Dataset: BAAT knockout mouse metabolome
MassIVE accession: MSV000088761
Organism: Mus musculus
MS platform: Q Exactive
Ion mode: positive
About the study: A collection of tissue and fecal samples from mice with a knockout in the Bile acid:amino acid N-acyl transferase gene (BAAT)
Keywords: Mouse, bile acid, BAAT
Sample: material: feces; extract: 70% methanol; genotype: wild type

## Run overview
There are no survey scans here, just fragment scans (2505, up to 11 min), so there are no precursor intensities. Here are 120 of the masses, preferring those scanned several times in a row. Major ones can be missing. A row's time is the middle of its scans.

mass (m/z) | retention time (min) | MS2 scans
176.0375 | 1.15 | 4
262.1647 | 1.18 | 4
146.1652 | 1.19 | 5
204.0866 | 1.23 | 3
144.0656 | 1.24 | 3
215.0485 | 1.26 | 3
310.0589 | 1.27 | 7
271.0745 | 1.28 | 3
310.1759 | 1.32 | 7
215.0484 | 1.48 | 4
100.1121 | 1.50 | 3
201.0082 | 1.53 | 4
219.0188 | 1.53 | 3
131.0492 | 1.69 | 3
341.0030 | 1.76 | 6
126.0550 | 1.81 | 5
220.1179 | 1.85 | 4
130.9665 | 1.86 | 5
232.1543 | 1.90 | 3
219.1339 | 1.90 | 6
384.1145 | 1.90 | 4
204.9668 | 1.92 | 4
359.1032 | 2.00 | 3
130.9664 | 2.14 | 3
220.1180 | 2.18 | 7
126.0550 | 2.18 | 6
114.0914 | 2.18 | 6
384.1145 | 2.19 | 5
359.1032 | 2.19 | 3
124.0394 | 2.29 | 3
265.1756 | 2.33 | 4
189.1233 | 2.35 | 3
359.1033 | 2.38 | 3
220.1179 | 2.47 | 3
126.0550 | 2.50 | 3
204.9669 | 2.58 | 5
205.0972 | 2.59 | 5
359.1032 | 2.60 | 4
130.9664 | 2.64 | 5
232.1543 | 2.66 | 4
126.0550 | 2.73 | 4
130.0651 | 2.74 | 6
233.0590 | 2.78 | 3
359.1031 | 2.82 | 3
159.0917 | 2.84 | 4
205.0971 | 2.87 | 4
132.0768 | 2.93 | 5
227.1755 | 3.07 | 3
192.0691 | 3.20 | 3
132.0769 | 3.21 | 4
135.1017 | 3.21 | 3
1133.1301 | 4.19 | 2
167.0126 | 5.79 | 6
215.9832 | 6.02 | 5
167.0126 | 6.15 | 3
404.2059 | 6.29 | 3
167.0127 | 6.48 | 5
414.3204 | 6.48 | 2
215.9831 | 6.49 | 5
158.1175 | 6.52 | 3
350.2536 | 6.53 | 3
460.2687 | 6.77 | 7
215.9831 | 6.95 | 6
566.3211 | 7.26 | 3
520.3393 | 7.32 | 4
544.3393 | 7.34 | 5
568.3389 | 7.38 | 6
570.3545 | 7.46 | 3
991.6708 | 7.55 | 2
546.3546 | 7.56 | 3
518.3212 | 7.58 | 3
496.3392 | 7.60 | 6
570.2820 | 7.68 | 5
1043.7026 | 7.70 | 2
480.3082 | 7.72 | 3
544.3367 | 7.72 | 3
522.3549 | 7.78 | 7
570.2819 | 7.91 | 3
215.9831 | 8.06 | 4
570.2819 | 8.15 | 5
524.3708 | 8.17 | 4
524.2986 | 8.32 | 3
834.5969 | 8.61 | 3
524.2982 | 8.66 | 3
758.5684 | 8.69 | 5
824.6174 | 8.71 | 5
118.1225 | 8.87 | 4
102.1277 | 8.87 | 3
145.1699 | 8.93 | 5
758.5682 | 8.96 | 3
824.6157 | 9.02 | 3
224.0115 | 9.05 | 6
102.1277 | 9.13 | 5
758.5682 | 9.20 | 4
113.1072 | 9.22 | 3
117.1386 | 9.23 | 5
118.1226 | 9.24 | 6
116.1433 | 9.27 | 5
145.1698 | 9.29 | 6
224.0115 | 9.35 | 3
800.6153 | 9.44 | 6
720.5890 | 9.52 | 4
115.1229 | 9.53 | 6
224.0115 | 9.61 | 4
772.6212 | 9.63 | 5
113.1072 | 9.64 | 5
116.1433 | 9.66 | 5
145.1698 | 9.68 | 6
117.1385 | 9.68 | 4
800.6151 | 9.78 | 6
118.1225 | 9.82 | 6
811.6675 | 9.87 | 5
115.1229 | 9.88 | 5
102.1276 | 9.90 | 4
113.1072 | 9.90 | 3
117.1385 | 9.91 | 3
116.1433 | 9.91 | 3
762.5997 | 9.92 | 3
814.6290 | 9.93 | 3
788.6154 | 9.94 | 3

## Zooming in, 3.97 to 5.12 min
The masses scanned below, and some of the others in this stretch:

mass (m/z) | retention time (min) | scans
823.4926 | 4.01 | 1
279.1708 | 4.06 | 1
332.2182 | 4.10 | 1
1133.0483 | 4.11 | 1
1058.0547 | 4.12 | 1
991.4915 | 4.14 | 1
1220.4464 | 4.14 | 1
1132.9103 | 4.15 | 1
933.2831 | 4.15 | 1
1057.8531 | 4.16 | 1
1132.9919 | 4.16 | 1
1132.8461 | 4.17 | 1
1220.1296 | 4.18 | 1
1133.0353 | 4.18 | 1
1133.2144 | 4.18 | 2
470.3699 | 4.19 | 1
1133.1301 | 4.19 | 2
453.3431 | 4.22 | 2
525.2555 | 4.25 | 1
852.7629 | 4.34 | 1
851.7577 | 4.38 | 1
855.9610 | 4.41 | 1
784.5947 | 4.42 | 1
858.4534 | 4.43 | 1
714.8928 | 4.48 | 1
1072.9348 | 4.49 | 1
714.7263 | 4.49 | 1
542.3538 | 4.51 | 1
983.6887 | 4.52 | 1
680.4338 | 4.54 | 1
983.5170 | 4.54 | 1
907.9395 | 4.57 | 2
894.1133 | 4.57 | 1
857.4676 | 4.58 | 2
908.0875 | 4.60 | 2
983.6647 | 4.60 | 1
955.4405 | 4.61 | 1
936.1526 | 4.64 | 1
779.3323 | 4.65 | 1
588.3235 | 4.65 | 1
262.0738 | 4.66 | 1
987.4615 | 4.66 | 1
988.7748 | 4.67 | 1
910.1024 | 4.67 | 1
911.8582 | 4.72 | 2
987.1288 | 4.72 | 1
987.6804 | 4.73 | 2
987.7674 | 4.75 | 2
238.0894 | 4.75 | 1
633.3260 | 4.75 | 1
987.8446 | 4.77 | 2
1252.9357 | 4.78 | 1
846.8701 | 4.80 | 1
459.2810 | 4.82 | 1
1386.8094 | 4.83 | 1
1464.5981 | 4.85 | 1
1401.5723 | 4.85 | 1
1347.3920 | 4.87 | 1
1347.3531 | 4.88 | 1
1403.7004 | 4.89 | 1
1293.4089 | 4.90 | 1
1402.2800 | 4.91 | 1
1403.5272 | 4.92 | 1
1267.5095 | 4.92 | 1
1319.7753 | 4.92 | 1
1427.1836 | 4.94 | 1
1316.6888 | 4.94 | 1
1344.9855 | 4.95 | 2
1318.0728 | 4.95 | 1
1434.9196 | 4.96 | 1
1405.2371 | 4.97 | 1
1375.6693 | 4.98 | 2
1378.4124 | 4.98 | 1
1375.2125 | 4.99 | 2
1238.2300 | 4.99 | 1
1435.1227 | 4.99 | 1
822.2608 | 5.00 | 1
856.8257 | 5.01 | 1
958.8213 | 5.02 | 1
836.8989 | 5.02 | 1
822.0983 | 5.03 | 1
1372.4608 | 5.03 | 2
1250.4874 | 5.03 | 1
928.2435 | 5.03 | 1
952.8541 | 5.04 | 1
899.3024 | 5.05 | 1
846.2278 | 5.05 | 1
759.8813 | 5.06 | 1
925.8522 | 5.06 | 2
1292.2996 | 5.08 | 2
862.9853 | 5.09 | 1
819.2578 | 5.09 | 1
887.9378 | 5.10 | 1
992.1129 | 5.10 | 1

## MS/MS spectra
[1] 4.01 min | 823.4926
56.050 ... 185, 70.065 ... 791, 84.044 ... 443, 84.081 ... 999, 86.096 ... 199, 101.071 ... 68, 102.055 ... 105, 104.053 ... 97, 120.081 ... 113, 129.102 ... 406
Low-mass fragments fit 129.102 C6H13N2O+, 120.081 C8H10N+, 102.055 C4H8NO2+, 101.071 C4H9N2O+, 86.096 C5H12N+, 84.081 C5H10N+, 84.044 C4H6NO+, 70.065 C4H8N+, 56.050 C3H6N+. Often a marker: 86.096 (leucine or isoleucine immonium), 84.081 (lysine or pipecolate immonium), 84.044 (glutamate or glutamine fragment); isomers are possible. No confident formula. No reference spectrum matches.

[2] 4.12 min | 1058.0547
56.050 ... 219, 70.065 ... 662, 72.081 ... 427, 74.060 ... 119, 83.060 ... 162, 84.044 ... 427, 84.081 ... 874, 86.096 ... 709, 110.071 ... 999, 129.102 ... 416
Low-mass fragments fit 129.102 C6H13N2O+, 110.071 C5H8N3+, 86.096 C5H12N+, 84.081 C5H10N+, 84.044 C4H6NO+, 83.060 C4H7N2+, 74.060 C3H8NO+, 72.081 C4H10N+, 70.065 C4H8N+, 56.050 C3H6N+. Often a marker: 110.071 (histidine immonium), 86.096 (leucine or isoleucine immonium), 84.081 (lysine or pipecolate immonium); isomers are possible. No confident formula. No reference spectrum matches.

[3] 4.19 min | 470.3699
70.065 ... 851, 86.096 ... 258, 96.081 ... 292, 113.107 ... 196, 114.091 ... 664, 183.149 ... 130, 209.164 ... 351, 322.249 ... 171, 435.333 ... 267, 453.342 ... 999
Best ion formula, uncertain: C24H48N5O4+. (p = 0.54).
Structure candidates for C24H44N4O4 [M+NH4]+, most likely first: O=C1CCCCCNC(=O)CCCCCNC(=O)CCCCCNC(=O)CCCCCN1: 33% | something else: 67%
Assigned peaks: 70.065 C4H8N+ | 86.096 C5H12N+ | 96.081 C6H10N+ | 113.107 C6H13N2+ | 114.091 C6H12NO+ | 183.149 C10H19N2O+ | 209.164 C12H21N2O+ | 322.249 C18H32N3O2+ (C6H16N2O2 lost) | 435.333 C24H43N4O3+ (H2O + NH3 lost) | 453.342 C24H45N4O4+ (NH3 lost)

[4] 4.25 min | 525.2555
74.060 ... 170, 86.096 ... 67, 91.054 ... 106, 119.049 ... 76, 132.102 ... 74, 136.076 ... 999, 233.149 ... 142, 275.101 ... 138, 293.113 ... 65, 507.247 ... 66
C24H37N4O9+; most likely C24H36N4O9 as [M+H]+. No structure assigned. (p = 0.99). Likely class: Polypeptides.
Assigned peaks: 74.060 C3H8NO+ | 86.096 C5H12N+ | 91.054 C7H7+ | 119.049 C8H7O+ | 132.102 C6H14NO2+ | 136.076 C8H10NO+ | 233.149 C10H21N2O4+ | 293.113 C14H17N2O5+

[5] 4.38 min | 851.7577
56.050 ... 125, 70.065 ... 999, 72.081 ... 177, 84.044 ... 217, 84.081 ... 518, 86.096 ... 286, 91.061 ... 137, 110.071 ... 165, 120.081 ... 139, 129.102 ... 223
Low-mass fragments fit 129.102 C6H13N2O+, 120.081 C8H10N+, 110.071 C5H8N3+, 86.096 C5H12N+, 84.081 C5H10N+, 84.044 C4H6NO+, 72.081 C4H10N+, 70.065 C4H8N+, 56.050 C3H6N+. Often a marker: 110.071 (histidine immonium), 86.096 (leucine or isoleucine immonium), 84.081 (lysine or pipecolate immonium); isomers are possible. No confident formula. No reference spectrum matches.

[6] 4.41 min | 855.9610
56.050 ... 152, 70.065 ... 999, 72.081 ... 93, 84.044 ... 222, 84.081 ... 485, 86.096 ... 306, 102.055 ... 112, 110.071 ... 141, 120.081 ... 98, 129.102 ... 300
Low-mass fragments fit 129.102 C6H13N2O+, 120.081 C8H10N+, 110.071 C5H8N3+, 102.055 C4H8NO2+, 86.096 C5H12N+, 84.081 C5H10N+, 84.044 C4H6NO+, 72.081 C4H10N+, 70.065 C4H8N+, 56.050 C3H6N+. Often a marker: 86.096 (leucine or isoleucine immonium), 84.081 (lysine or pipecolate immonium), 84.044 (glutamate or glutamine fragment); isomers are possible. No confident formula. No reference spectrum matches.

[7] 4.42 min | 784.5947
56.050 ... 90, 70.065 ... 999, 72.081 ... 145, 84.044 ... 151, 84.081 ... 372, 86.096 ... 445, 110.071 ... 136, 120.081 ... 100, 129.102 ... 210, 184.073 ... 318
Low-mass fragments fit 129.102 C6H13N2O+, 120.081 C8H10N+, 110.071 C5H8N3+, 86.096 C5H12N+, 84.081 C5H10N+, 84.044 C4H6NO+, 72.081 C4H10N+, 70.065 C4H8N+, 56.050 C3H6N+. Often a marker: 84.081 (lysine or pipecolate immonium), 84.044 (glutamate or glutamine fragment), 70.065 (proline immonium); isomers are possible. No confident formula. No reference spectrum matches.

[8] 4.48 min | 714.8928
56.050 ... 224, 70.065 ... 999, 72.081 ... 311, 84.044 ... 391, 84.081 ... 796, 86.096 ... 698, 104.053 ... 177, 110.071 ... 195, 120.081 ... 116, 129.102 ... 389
Low-mass fragments fit 129.102 C6H13N2O+, 120.081 C8H10N+, 110.071 C5H8N3+, 86.096 C5H12N+, 84.081 C5H10N+, 84.044 C4H6NO+, 72.081 C4H10N+, 70.065 C4H8N+, 56.050 C3H6N+. Often a marker: 110.071 (histidine immonium), 86.096 (leucine or isoleucine immonium), 84.081 (lysine or pipecolate immonium); isomers are possible. No confident formula. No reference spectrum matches.

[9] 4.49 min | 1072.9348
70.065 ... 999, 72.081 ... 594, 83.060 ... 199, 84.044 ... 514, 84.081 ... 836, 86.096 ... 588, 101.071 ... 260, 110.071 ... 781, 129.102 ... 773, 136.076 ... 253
Low-mass fragments fit 136.076 C8H10NO+, 129.102 C6H13N2O+, 110.071 C5H8N3+, 101.071 C4H9N2O+, 86.096 C5H12N+, 84.081 C5H10N+, 84.044 C4H6NO+, 83.060 C4H7N2+, 72.081 C4H10N+, 70.065 C4H8N+. Often a marker: 136.076 (tyrosine immonium), 110.071 (histidine immonium), 86.096 (leucine or isoleucine immonium); isomers are possible. No confident formula. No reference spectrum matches.

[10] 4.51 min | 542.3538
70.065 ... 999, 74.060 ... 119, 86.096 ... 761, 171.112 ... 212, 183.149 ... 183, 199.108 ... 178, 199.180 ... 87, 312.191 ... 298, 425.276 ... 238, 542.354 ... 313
C26H48N5O7+; most likely C26H47N5O7 as [M+H]+. No structure assigned. (p = 1.00). Likely class: Polypeptides.
Assigned peaks: 70.065 C4H8N+ | 74.060 C3H8NO+ | 86.096 C5H12N+ | 171.112 C8H15N2O2+ | 183.149 C10H19N2O+ | 199.108 C9H15N2O3+ | 199.180 C11H23N2O+ | 312.191 C15H26N3O4+ | 425.276 C21H37N4O5+ (C5H11NO2 lost) | 542.354 C26H48N5O7+ (precursor)

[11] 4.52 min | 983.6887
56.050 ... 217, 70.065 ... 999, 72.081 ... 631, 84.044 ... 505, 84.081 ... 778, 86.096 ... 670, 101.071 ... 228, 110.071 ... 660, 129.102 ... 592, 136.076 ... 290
Low-mass fragments fit 136.076 C8H10NO+, 129.102 C6H13N2O+, 110.071 C5H8N3+, 101.071 C4H9N2O+, 86.096 C5H12N+, 84.081 C5H10N+, 84.044 C4H6NO+, 72.081 C4H10N+, 70.065 C4H8N+, 56.050 C3H6N+. Often a marker: 136.076 (tyrosine immonium), 110.071 (histidine immonium), 86.096 (leucine or isoleucine immonium); isomers are possible. No confident formula. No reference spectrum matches.

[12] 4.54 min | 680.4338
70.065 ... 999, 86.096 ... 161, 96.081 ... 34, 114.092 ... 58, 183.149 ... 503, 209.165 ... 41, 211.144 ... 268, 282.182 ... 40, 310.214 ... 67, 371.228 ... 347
C33H58N7O8+; most likely C33H57N7O8 as [M+H]+. No structure assigned. (p = 0.91). Likely class: Polypeptides.
Assigned peaks: 70.065 C4H8N+ | 86.096 C5H12N+ | 114.092 C6H12NO+ | 183.149 C10H19N2O+ | 209.165 C12H21N2O+ | 211.144 C11H19N2O2+ | 282.182 C14H24N3O3+ | 371.228 C17H31N4O5+

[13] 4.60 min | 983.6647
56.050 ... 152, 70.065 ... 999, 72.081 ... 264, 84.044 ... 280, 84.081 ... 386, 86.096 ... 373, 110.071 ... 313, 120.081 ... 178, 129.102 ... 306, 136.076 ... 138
Low-mass fragments fit 136.076 C8H10NO+, 129.102 C6H13N2O+, 120.081 C8H10N+, 110.071 C5H8N3+, 86.096 C5H12N+, 84.081 C5H10N+, 84.044 C4H6NO+, 72.081 C4H10N+, 70.065 C4H8N+, 56.050 C3H6N+. Often a marker: 120.081 (phenylalanine immonium), 110.071 (histidine immonium), 86.096 (leucine or isoleucine immonium); isomers are possible. No confident formula. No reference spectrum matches.

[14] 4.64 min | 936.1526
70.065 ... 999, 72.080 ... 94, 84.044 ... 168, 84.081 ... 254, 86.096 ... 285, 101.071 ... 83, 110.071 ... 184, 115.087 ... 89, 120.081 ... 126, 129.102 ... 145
Low-mass fragments fit 129.102 C6H13N2O+, 120.081 C8H10N+, 115.087 C5H11N2O+, 110.071 C5H8N3+, 101.071 C4H9N2O+, 86.096 C5H12N+, 84.081 C5H10N+, 84.044 C4H6NO+, 72.080 C4H10N+, 70.065 C4H8N+. Often a marker: 110.071 (histidine immonium), 86.096 (leucine or isoleucine immonium), 84.081 (lysine or pipecolate immonium); isomers are possible. No confident formula. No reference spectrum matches.

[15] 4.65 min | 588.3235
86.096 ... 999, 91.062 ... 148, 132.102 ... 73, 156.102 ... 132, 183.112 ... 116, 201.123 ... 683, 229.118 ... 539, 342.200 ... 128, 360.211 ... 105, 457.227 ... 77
C26H46N5O10+; most likely C26H45N5O10 as [M+H]+. No structure assigned. (p = 0.93).
Structure candidates for C26H45N5O10 [M+H]+, most likely first: CC(C)CC(NC(=O)C(CC(=O)O)NC(=O)C(CC(C)C)NC(=O)C(CC(C)C)NC(=O)C(N)CC(=O)O)C(=O)O (in silico): 10% | something else: 90%
Assigned peaks: 86.096 C5H12N+ | 132.102 C6H14NO2+ | 156.102 C8H14NO2+ | 183.112 C9H15N2O2+ | 201.123 C9H17N2O3+ | 229.118 C10H17N2O4+

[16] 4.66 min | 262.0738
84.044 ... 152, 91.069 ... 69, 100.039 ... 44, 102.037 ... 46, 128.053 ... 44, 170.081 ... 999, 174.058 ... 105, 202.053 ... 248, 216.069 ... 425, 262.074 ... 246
Ion formula C10H16NO5S+; adduct and structure open. (p = 0.97). Likely class: Carboxylic acids and derivatives.
Structure candidates for C10H17NO6S [M+H-H2O]+, most likely first: O=C(O)CCCC(NC(CCS)C(=O)O)C(=O)O: 6% | CSCCC(NC(CCC(=O)O)C(=O)O)C(=O)O: 4% | something else: 90%
Assigned peaks: 84.044 C4H6NO+ (C6H10O4S lost) | 100.039 C4H6NO2+ (C6H10O3S lost) | 102.037 C4H8NS+ (C6H8O5 lost) | 128.053 C6H10NS+ (C4H6O5 lost) | 170.081 C8H12NO3+ (C2H4O2S lost) | 174.058 C7H12NO2S+ (C3H4O3 lost) | 202.053 C8H12NO3S+ (C2H4O2 lost) | 216.069 C9H14NO3S+ (CH2O2 lost) | 262.074 C10H16NO5S+ (precursor)

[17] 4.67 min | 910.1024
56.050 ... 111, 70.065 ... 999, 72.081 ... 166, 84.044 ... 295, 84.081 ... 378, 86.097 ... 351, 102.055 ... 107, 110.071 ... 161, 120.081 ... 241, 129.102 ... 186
Low-mass fragments fit 129.102 C6H13N2O+, 120.081 C8H10N+, 110.071 C5H8N3+, 102.055 C4H8NO2+, 86.097 C5H12N+, 84.081 C5H10N+, 84.044 C4H6NO+, 72.081 C4H10N+, 70.065 C4H8N+, 56.050 C3H6N+. Often a marker: 120.081 (phenylalanine immonium), 110.071 (histidine immonium), 86.097 (leucine or isoleucine immonium); isomers are possible. No confident formula. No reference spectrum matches.

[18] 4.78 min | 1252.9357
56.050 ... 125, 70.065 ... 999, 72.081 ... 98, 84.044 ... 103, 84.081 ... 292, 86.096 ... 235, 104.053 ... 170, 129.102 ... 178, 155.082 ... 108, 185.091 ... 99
Low-mass fragments fit 155.082 C7H11N2O2+, 129.102 C6H13N2O+, 86.096 C5H12N+, 84.081 C5H10N+, 84.044 C4H6NO+, 72.081 C4H10N+, 70.065 C4H8N+, 56.050 C3H6N+. Often a marker: 86.096 (leucine or isoleucine immonium), 84.081 (lysine or pipecolate immonium), 70.065 (proline immonium); isomers are possible. No confident formula. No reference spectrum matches.

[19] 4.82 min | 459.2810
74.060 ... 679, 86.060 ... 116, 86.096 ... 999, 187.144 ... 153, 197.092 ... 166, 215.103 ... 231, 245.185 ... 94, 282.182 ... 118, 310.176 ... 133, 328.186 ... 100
C21H39N4O7+; most likely C21H38N4O7 as [M+H]+. No structure assigned. (p = 0.98). Likely class: Carboxylic acids and derivatives.
Assigned peaks: 74.060 C3H8NO+ | 86.060 C4H8NO+ | 86.096 C5H12N+ | 187.144 C9H19N2O2+ | 197.092 C9H13N2O3+ | 215.103 C9H15N2O4+ | 282.182 C14H24N3O3+ (C7H15NO4 lost) | 310.176 C15H24N3O4+ (C6H15NO3 lost) | 328.186 C15H26N3O5+ (C6H13NO2 lost)

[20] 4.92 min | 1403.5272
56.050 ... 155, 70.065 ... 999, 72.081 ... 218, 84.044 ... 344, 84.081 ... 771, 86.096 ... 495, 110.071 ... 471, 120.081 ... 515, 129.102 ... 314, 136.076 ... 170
Low-mass fragments fit 136.076 C8H10NO+, 129.102 C6H13N2O+, 120.081 C8H10N+, 110.071 C5H8N3+, 86.096 C5H12N+, 84.081 C5H10N+, 84.044 C4H6NO+, 72.081 C4H10N+, 70.065 C4H8N+, 56.050 C3H6N+. Often a marker: 136.076 (tyrosine immonium), 120.081 (phenylalanine immonium), 110.071 (histidine immonium); isomers are possible. No confident formula. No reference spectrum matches.

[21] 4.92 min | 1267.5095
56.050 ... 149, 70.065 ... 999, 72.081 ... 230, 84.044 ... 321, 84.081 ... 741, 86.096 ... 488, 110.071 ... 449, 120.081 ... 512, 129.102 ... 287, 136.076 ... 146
Low-mass fragments fit 136.076 C8H10NO+, 129.102 C6H13N2O+, 120.081 C8H10N+, 110.071 C5H8N3+, 86.096 C5H12N+, 84.081 C5H10N+, 84.044 C4H6NO+, 72.081 C4H10N+, 70.065 C4H8N+, 56.050 C3H6N+. Often a marker: 120.081 (phenylalanine immonium), 110.071 (histidine immonium), 86.096 (leucine or isoleucine immonium); isomers are possible. No confident formula. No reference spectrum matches.

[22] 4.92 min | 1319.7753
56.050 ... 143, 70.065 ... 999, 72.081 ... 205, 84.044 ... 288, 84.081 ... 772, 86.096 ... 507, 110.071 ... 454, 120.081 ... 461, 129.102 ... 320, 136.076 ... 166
Low-mass fragments fit 136.076 C8H10NO+, 129.102 C6H13N2O+, 120.081 C8H10N+, 110.071 C5H8N3+, 86.096 C5H12N+, 84.081 C5H10N+, 84.044 C4H6NO+, 72.081 C4H10N+, 70.065 C4H8N+, 56.050 C3H6N+. Often a marker: 136.076 (tyrosine immonium), 120.081 (phenylalanine immonium), 110.071 (histidine immonium); isomers are possible. No confident formula. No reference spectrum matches.

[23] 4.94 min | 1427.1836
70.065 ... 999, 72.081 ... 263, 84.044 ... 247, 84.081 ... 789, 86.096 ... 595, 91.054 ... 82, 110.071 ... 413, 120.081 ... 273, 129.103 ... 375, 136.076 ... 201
Low-mass fragments fit 136.076 C8H10NO+, 129.103 C6H13N2O+, 120.081 C8H10N+, 110.071 C5H8N3+, 91.054 C7H7+, 86.096 C5H12N+, 84.081 C5H10N+, 84.044 C4H6NO+, 72.081 C4H10N+, 70.065 C4H8N+. Often a marker: 136.076 (tyrosine immonium), 120.081 (phenylalanine immonium), 110.071 (histidine immonium); isomers are possible. No confident formula. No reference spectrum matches.

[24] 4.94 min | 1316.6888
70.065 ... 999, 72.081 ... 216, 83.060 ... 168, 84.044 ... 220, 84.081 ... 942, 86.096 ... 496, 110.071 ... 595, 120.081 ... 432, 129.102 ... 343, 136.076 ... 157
Low-mass fragments fit 136.076 C8H10NO+, 129.102 C6H13N2O+, 120.081 C8H10N+, 110.071 C5H8N3+, 86.096 C5H12N+, 84.081 C5H10N+, 84.044 C4H6NO+, 83.060 C4H7N2+, 72.081 C4H10N+, 70.065 C4H8N+. Often a marker: 136.076 (tyrosine immonium), 120.081 (phenylalanine immonium), 110.071 (histidine immonium); isomers are possible. No confident formula. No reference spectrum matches.

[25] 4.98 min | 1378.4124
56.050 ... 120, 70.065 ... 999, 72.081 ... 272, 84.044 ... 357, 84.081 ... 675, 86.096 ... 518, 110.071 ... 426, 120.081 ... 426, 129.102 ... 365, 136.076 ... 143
Low-mass fragments fit 136.076 C8H10NO+, 129.102 C6H13N2O+, 120.081 C8H10N+, 110.071 C5H8N3+, 86.096 C5H12N+, 84.081 C5H10N+, 84.044 C4H6NO+, 72.081 C4H10N+, 70.065 C4H8N+, 56.050 C3H6N+. Often a marker: 120.081 (phenylalanine immonium), 110.071 (histidine immonium), 86.096 (leucine or isoleucine immonium); isomers are possible. No confident formula. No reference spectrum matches.

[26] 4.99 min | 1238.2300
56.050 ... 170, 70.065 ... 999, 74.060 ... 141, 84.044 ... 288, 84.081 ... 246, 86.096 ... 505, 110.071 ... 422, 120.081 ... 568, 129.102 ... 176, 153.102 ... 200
Low-mass fragments fit 153.102 C8H13N2O+, 129.102 C6H13N2O+, 120.081 C8H10N+, 110.071 C5H8N3+, 86.096 C5H12N+, 84.081 C5H10N+, 84.044 C4H6NO+, 74.060 C3H8NO+, 70.065 C4H8N+, 56.050 C3H6N+. Often a marker: 120.081 (phenylalanine immonium), 110.071 (histidine immonium), 86.096 (leucine or isoleucine immonium); isomers are possible. No confident formula. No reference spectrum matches.

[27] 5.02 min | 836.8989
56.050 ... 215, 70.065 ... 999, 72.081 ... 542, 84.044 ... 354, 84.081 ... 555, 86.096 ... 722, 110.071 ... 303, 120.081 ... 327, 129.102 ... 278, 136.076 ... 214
Low-mass fragments fit 136.076 C8H10NO+, 129.102 C6H13N2O+, 120.081 C8H10N+, 110.071 C5H8N3+, 86.096 C5H12N+, 84.081 C5H10N+, 84.044 C4H6NO+, 72.081 C4H10N+, 70.065 C4H8N+, 56.050 C3H6N+. Often a marker: 136.076 (tyrosine immonium), 120.081 (phenylalanine immonium), 110.071 (histidine immonium); isomers are possible. No confident formula. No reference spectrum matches.

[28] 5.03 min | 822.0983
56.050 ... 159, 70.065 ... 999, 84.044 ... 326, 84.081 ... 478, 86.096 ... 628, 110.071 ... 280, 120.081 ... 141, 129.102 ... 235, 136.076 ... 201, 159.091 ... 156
Low-mass fragments fit 159.091 C10H11N2+, 136.076 C8H10NO+, 129.102 C6H13N2O+, 120.081 C8H10N+, 110.071 C5H8N3+, 86.096 C5H12N+, 84.081 C5H10N+, 84.044 C4H6NO+, 70.065 C4H8N+, 56.050 C3H6N+. Often a marker: 159.091 (tryptophan immonium), 136.076 (tyrosine immonium), 110.071 (histidine immonium); isomers are possible. No confident formula. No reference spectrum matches.

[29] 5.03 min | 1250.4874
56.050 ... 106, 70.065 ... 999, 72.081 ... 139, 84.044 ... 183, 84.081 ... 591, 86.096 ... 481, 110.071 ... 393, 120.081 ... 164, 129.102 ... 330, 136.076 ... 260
Low-mass fragments fit 136.076 C8H10NO+, 129.102 C6H13N2O+, 120.081 C8H10N+, 110.071 C5H8N3+, 86.096 C5H12N+, 84.081 C5H10N+, 84.044 C4H6NO+, 72.081 C4H10N+, 70.065 C4H8N+, 56.050 C3H6N+. Often a marker: 136.076 (tyrosine immonium), 120.081 (phenylalanine immonium), 110.071 (histidine immonium); isomers are possible. No confident formula. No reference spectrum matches.

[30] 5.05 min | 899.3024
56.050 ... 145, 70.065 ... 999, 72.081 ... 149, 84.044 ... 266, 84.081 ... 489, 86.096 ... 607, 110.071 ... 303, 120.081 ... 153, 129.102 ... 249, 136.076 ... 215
Low-mass fragments fit 136.076 C8H10NO+, 129.102 C6H13N2O+, 120.081 C8H10N+, 110.071 C5H8N3+, 86.096 C5H12N+, 84.081 C5H10N+, 84.044 C4H6NO+, 72.081 C4H10N+, 70.065 C4H8N+, 56.050 C3H6N+. Often a marker: 136.076 (tyrosine immonium), 120.081 (phenylalanine immonium), 110.071 (histidine immonium); isomers are possible. No confident formula. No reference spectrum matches.

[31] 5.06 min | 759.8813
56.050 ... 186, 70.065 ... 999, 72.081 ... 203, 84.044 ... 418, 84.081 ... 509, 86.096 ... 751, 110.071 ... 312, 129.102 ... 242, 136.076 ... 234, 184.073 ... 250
Low-mass fragments fit 136.076 C8H10NO+, 129.102 C6H13N2O+, 110.071 C5H8N3+, 86.096 C5H12N+, 84.081 C5H10N+, 84.044 C4H6NO+, 72.081 C4H10N+, 70.065 C4H8N+, 56.050 C3H6N+. Often a marker: 136.076 (tyrosine immonium), 110.071 (histidine immonium), 84.081 (lysine or pipecolate immonium); isomers are possible. No confident formula. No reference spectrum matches.

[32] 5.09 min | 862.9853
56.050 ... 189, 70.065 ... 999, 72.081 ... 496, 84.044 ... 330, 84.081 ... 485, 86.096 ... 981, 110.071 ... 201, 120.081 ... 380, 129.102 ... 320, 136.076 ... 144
Low-mass fragments fit 136.076 C8H10NO+, 129.102 C6H13N2O+, 120.081 C8H10N+, 110.071 C5H8N3+, 86.096 C5H12N+, 84.081 C5H10N+, 84.044 C4H6NO+, 72.081 C4H10N+, 70.065 C4H8N+, 56.050 C3H6N+. Often a marker: 120.081 (phenylalanine immonium), 110.071 (histidine immonium), 86.096 (leucine or isoleucine immonium); isomers are possible. No confident formula. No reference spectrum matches.

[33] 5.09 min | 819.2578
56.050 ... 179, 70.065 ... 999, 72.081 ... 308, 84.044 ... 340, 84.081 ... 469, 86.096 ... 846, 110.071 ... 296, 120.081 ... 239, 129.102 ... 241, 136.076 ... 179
Low-mass fragments fit 136.076 C8H10NO+, 129.102 C6H13N2O+, 120.081 C8H10N+, 110.071 C5H8N3+, 86.096 C5H12N+, 84.081 C5H10N+, 84.044 C4H6NO+, 72.081 C4H10N+, 70.065 C4H8N+, 56.050 C3H6N+. Often a marker: 136.076 (tyrosine immonium), 120.081 (phenylalanine immonium), 110.071 (histidine immonium); isomers are possible. No confident formula. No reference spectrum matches.

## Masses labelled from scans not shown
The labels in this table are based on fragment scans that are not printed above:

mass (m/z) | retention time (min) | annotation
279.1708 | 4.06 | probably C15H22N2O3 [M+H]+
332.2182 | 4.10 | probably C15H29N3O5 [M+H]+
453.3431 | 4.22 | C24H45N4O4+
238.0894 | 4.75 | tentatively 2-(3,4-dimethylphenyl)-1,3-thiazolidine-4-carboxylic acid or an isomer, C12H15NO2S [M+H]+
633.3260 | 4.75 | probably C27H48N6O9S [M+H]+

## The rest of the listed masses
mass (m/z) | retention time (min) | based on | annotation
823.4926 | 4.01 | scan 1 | unlabelled
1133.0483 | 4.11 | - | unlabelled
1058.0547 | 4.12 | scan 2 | unlabelled
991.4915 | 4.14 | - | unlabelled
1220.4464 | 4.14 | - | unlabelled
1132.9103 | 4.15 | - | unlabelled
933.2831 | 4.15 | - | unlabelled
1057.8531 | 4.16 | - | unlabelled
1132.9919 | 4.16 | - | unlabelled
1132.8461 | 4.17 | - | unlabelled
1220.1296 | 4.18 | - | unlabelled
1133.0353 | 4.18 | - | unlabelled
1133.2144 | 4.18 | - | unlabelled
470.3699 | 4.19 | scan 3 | tentatively C24H48N5O4+
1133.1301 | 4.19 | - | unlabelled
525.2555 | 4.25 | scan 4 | probably C24H36N4O9 [M+H]+
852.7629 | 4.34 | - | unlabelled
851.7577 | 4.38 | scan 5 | unlabelled
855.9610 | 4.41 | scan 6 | unlabelled
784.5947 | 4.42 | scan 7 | unlabelled
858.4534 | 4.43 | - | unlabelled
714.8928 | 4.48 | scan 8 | unlabelled
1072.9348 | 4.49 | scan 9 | unlabelled
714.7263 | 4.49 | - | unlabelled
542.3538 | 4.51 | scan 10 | probably C26H47N5O7 [M+H]+
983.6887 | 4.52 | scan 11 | unlabelled
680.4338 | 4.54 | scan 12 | probably C33H57N7O8 [M+H]+
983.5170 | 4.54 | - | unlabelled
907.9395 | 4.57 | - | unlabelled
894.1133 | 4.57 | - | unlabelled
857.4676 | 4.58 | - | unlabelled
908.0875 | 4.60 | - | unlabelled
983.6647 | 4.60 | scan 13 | unlabelled
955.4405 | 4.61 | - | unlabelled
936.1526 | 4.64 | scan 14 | unlabelled
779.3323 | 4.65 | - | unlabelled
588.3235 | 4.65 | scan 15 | probably C26H45N5O10 [M+H]+
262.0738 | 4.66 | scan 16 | C10H16NO5S+
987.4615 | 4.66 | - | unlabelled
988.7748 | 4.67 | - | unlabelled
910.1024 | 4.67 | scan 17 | unlabelled
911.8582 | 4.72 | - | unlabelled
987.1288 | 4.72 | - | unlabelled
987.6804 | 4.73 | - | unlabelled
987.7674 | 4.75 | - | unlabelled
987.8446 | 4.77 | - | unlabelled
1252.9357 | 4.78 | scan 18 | unlabelled
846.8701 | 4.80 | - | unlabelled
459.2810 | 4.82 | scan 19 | probably C21H38N4O7 [M+H]+
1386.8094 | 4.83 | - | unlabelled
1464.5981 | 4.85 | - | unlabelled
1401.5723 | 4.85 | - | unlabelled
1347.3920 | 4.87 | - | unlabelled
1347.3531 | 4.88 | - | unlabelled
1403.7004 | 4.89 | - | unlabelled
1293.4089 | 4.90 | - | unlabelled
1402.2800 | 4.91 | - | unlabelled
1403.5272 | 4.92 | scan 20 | unlabelled
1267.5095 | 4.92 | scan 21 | unlabelled
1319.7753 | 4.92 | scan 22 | unlabelled
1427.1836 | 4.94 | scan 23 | unlabelled
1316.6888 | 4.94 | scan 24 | unlabelled
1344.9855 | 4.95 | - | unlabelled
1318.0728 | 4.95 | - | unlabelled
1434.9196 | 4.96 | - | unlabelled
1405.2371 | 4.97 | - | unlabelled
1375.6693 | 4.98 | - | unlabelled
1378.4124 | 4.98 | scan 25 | unlabelled
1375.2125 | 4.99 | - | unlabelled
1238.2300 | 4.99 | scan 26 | unlabelled
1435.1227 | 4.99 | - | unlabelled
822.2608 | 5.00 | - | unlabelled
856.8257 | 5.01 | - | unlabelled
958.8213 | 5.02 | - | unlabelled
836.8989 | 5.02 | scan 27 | unlabelled
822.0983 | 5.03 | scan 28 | unlabelled
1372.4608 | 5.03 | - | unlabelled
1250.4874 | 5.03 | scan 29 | unlabelled
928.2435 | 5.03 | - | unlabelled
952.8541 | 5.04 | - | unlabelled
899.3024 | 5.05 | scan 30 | unlabelled
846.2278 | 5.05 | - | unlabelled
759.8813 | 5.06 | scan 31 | unlabelled
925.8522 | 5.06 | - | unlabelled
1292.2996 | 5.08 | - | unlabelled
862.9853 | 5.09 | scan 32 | unlabelled
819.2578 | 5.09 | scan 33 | unlabelled
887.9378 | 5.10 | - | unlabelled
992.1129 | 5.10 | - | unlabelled